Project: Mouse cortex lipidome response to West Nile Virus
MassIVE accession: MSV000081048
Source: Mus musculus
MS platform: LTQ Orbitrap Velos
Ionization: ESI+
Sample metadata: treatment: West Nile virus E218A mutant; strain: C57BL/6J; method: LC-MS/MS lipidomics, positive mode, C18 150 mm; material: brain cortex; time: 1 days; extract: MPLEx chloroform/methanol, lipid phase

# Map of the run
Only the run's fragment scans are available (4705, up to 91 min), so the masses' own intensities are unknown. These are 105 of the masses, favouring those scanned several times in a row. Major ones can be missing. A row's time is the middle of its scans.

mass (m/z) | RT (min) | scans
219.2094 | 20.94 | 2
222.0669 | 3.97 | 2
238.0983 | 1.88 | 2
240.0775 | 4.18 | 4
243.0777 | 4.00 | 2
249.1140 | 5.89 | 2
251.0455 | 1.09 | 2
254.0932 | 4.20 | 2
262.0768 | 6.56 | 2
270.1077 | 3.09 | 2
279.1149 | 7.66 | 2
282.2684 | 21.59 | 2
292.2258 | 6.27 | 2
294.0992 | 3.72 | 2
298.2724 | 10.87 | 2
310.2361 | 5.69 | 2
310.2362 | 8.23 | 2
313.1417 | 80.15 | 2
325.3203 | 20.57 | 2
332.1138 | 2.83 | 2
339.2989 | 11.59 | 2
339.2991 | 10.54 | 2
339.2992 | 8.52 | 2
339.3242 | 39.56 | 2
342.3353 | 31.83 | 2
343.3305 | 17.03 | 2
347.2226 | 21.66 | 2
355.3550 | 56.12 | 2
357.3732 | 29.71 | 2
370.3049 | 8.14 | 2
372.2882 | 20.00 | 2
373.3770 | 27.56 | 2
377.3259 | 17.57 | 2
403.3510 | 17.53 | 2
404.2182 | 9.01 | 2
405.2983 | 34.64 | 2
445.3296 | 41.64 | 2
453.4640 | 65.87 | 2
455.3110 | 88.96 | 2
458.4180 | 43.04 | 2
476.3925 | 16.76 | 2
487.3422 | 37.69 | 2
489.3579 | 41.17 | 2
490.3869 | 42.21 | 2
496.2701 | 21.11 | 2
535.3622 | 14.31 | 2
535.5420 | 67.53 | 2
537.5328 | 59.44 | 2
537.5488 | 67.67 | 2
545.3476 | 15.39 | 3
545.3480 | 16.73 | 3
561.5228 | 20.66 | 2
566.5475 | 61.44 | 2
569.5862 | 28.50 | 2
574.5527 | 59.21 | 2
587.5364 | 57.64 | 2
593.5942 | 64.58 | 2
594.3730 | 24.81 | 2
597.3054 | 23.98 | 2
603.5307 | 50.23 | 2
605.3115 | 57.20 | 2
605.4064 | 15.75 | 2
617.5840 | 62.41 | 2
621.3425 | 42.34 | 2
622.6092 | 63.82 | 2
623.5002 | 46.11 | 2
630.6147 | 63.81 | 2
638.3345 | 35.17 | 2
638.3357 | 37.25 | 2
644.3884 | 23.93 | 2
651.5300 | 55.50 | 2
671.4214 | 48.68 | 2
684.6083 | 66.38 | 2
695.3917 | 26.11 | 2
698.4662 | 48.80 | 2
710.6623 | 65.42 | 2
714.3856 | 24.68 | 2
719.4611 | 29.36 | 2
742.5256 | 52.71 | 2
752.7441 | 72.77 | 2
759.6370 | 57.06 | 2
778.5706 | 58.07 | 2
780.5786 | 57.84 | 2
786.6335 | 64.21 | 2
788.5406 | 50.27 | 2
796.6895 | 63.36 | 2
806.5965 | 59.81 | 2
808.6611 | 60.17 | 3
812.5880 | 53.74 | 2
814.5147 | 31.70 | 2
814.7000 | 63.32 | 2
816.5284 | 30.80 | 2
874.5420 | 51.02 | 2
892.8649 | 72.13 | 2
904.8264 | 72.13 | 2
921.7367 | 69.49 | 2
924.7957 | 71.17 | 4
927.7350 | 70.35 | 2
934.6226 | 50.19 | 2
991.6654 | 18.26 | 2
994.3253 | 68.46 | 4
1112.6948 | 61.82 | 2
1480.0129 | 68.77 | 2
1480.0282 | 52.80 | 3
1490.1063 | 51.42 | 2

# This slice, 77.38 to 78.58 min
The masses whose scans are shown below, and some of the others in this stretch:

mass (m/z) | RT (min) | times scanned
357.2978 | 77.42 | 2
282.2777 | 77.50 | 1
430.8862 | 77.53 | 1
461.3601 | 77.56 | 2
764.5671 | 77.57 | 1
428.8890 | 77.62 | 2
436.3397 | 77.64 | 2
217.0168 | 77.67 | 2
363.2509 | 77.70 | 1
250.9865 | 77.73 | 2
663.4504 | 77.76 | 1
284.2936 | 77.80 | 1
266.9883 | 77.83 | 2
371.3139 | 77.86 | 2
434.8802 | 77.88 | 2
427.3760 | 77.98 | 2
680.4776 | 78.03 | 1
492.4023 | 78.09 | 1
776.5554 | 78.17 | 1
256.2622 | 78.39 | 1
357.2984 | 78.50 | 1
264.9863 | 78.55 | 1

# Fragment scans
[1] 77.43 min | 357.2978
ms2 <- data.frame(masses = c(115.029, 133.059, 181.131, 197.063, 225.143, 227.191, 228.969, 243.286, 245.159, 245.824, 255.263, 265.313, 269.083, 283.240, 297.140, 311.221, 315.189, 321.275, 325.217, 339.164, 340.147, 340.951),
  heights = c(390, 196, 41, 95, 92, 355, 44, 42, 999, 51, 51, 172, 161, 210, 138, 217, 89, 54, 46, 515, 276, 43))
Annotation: Composition C21H41O4+; not identified further. This scan alone may not settle the call. Much of the strong signal is not assigned to this ion.

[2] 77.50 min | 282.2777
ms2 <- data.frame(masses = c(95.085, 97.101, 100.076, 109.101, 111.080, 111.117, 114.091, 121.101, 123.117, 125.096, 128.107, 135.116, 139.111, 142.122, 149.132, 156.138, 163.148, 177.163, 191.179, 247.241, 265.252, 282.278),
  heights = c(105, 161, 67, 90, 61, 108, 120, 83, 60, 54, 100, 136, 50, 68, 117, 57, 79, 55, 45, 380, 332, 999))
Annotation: Mass differences fit NH3 to 265.252, H2O + NH3 to 247.241. A weak lead: FA 18:1 amide, C18H35NO, [M+H]+. (p = 0.50)

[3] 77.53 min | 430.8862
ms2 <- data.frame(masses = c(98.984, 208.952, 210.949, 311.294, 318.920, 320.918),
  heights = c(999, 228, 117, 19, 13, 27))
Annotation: Likely inorganic or metal-containing ion. (p = 0.80)

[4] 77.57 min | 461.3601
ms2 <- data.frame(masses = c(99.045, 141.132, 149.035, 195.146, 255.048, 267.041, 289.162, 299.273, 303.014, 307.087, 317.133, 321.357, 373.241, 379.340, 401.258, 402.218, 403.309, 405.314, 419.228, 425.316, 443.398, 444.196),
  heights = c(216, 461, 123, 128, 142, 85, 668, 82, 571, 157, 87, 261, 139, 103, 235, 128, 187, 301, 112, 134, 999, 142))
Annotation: Best ion formula, uncertain: C29H49O4+. This scan alone may not settle the call. Much of the strong signal is not assigned to this ion.

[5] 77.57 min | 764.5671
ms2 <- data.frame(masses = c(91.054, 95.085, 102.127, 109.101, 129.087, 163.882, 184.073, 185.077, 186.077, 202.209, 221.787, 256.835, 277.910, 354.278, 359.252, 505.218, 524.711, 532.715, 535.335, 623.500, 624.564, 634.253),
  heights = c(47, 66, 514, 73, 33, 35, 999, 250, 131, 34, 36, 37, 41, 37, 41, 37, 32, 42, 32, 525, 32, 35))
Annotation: By mass alone: 109.101 C8H13+, 102.127 C6H16N+, 95.085 C7H11+.

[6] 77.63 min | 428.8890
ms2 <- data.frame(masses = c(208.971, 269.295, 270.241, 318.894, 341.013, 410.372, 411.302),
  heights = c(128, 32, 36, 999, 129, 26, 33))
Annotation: Composition C9H16Cl6O4P+; not identified further. This scan alone may not settle the call. Much of the strong signal is not assigned to this ion.

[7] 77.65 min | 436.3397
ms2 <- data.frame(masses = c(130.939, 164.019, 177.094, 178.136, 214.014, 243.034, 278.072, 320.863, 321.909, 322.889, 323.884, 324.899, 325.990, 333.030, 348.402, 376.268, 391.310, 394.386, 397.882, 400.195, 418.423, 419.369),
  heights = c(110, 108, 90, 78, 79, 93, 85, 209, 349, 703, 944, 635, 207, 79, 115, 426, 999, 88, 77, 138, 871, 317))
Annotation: Best ion formula, uncertain: C26H46NO4+. This scan alone may not settle the call. Much of the strong signal is not assigned to this ion.

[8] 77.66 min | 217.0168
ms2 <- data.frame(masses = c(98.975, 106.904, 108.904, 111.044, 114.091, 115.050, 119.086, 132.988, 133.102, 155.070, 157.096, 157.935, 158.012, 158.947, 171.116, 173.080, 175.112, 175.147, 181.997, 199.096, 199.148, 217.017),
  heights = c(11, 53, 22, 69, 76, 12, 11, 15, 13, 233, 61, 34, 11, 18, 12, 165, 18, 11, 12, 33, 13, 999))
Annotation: By mass alone: 111.044 C6H7O2+.

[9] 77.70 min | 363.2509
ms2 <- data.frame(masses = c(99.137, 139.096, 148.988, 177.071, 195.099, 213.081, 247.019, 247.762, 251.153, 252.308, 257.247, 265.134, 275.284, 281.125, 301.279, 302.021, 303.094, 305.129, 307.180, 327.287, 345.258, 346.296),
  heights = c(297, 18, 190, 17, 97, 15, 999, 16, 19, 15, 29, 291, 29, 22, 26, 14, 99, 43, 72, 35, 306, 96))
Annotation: Best ion formula, uncertain: C22H35O4+. This scan alone may not settle the call. Much of the strong signal is not assigned to this ion.

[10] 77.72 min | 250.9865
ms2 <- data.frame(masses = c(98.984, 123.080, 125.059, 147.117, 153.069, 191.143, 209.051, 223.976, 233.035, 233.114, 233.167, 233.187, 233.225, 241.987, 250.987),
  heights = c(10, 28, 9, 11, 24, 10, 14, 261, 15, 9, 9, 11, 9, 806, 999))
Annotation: Likely inorganic or metal-containing ion. (p = 0.80)

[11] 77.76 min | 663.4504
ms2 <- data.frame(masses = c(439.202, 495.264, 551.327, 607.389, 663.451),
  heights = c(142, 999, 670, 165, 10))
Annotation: Mass differences fit C4H8 to 607.389. Likely Tris(2,4-di-tert-butylphenyl)phosphate, CC(C)(C)c1ccc(OP(=O)(Oc2ccc(C(C)(C)C)cc2C(C)(C)C)Oc2ccc(C(C)(C)C)cc2C(C)(C)C)c(C(C)(C)C)c1 (C42H63O4P, [M+H]+). (p = 0.80). Class: Organic phosphoric acids and derivatives.
Possible structures for C42H63O4P [M+H]+ (probability):
Tris(2,4-di-tert-butylphenyl)phosphate, CC(C)(C)c1ccc(OP(=O)(Oc2ccc(C(C)(C)C)cc2C(C)(C)C)Oc2ccc(C(C)(C)C)cc2C(C)(C)C)c(C(C)(C)C)c1: 0.80
tris(3,5-ditert-butylphenyl) phosphate, CC(C)(C)c1cc(OP(=O)(Oc2cc(C(C)(C)C)cc(C(C)(C)C)c2)Oc2cc(C(C)(C)C)cc(C(C)(C)C)c2)cc(C(C)(C)C)c1: 0.04
none of these: 0.16

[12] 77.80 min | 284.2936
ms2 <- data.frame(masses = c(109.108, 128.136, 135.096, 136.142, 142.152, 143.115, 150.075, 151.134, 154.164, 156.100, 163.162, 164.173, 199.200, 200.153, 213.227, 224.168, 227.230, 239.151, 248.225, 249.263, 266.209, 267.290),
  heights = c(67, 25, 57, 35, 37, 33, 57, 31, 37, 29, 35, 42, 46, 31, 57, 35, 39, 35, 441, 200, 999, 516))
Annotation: Best ion formula, uncertain: C18H38NO+.

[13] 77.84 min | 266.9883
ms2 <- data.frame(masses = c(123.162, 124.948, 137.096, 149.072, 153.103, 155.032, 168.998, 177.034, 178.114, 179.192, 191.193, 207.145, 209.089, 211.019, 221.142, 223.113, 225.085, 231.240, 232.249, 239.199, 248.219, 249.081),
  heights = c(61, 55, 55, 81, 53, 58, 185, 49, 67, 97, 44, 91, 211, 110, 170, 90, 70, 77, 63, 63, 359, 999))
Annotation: Likely inorganic or metal-containing ion. This scan alone may not settle the call. (p = 0.78)

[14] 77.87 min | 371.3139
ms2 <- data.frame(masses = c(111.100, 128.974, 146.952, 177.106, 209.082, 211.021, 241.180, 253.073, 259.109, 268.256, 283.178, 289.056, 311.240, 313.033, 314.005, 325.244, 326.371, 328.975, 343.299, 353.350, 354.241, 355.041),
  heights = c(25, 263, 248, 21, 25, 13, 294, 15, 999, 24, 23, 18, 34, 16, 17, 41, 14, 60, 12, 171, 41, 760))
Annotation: Best ion formula, uncertain: C22H43O4+. Much of the strong signal is not assigned to this ion.

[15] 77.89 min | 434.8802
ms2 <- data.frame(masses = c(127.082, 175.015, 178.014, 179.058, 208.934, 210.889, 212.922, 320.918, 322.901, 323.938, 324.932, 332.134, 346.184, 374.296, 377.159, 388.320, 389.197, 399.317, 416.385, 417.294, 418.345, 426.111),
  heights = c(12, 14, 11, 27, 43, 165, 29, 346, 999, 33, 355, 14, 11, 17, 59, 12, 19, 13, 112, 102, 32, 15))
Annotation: Likely inorganic or metal-containing ion. This scan alone may not settle the call. (p = 0.78)

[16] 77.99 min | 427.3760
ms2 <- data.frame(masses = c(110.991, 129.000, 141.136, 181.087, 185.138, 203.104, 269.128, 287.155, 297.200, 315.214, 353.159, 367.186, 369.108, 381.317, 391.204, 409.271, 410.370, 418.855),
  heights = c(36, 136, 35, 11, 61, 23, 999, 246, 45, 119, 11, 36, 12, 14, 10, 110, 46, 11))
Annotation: Composition C26H51O4+; not identified further. This scan alone may not settle the call. Much of the strong signal is not assigned to this ion.

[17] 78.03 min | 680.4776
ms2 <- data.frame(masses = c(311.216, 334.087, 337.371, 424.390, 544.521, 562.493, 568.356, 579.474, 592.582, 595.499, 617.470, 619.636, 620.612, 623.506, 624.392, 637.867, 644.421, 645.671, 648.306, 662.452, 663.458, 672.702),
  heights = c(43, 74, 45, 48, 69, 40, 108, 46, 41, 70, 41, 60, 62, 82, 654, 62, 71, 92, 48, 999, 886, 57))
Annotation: Best ion formula, uncertain: C42H67NO4P+. Another ion of the same compound would help confirm this.

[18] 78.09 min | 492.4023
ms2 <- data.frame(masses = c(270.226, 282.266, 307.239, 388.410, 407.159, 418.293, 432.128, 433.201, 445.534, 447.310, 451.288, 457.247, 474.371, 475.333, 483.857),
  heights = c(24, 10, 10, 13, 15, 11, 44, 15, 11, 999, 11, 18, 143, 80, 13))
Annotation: Best ion formula, uncertain: C30H54NO4+. This scan alone may not settle the call. Much of the strong signal is not assigned to this ion.

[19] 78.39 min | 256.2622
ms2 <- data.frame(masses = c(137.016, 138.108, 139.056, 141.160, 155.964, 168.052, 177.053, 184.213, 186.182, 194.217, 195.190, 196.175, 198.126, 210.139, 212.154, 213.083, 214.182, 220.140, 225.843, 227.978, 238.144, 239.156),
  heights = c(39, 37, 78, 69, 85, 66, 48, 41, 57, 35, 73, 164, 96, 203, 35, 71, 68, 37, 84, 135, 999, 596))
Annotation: Best ion formula, uncertain: C16H34NO+. Much of the strong signal is not assigned to this ion.

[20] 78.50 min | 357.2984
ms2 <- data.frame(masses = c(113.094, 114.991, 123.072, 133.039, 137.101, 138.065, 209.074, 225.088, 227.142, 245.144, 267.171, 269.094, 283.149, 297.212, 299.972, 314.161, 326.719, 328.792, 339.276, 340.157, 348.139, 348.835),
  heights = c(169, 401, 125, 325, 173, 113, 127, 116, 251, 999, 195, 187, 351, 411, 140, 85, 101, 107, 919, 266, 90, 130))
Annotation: Best ion formula, uncertain: C21H41O4+. This scan alone may not settle the call. Much of the strong signal is not assigned to this ion.

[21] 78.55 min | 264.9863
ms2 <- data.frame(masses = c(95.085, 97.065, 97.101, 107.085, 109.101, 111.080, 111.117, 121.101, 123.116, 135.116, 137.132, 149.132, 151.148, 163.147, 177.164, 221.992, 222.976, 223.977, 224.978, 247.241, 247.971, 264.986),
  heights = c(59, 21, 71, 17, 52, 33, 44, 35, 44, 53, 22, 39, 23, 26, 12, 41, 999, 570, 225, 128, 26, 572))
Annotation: Mass differences fit C2H2O to 222.976.

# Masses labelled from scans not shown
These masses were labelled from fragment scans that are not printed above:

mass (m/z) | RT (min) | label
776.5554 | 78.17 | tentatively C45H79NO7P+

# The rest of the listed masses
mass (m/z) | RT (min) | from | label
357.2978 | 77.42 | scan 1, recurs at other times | probably C21H41O4+ (the spectrum may be mixed) (perhaps background, or a peak's tail)
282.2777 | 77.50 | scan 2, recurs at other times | tentatively FA 18:1 amide, C18H35NO [M+H]+, usually a lab contaminant (perhaps background, or a peak's tail)
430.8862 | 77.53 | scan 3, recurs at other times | probably an inorganic or metal-containing ion (perhaps background, or a peak's tail)
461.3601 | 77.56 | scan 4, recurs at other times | tentatively C29H49O4+ (the spectrum may be mixed) (perhaps background, or a peak's tail)
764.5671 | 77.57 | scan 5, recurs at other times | unlabelled (perhaps background, or a peak's tail)
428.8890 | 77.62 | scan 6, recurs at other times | probably C9H16Cl6O4P+ (the spectrum may be mixed) (perhaps background, or a peak's tail)
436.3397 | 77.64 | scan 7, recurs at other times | tentatively C26H46NO4+ (the spectrum may be mixed) (perhaps background, or a peak's tail)
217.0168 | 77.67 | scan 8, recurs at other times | unlabelled (perhaps background, or a peak's tail)
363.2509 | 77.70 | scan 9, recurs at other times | tentatively C22H35O4+ (the spectrum may be mixed) (perhaps background, or a peak's tail)
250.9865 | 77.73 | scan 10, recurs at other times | probably an inorganic or metal-containing ion (perhaps background, or a peak's tail)
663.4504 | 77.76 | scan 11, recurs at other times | likely Tris(2,4-di-tert-butylphenyl)phosphate, C42H63O4P [M+H]+, usually a lab contaminant (perhaps background, or a peak's tail)
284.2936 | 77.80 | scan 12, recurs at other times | tentatively C18H38NO+ (perhaps background, or a peak's tail)
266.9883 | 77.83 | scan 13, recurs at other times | probably an inorganic or metal-containing ion (perhaps background, or a peak's tail)
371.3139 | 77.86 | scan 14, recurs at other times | tentatively C22H43O4+ (the spectrum may be mixed) (perhaps background, or a peak's tail)
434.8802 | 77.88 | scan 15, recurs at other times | probably an inorganic or metal-containing ion (perhaps background, or a peak's tail)
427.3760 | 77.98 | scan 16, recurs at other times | probably C26H51O4+ (the spectrum may be mixed) (perhaps background, or a peak's tail)
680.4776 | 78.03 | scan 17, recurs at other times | tentatively C42H67NO4P+ (perhaps background, or a peak's tail)
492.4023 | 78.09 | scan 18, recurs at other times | tentatively C30H54NO4+ (the spectrum may be mixed) (perhaps background, or a peak's tail)
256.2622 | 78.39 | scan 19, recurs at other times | tentatively C16H34NO+ (the spectrum may be mixed) (perhaps background, or a peak's tail)
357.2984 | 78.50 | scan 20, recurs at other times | tentatively C21H41O4+ (the spectrum may be mixed) (perhaps background, or a peak's tail)
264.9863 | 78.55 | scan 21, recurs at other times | unlabelled (perhaps background, or a peak's tail)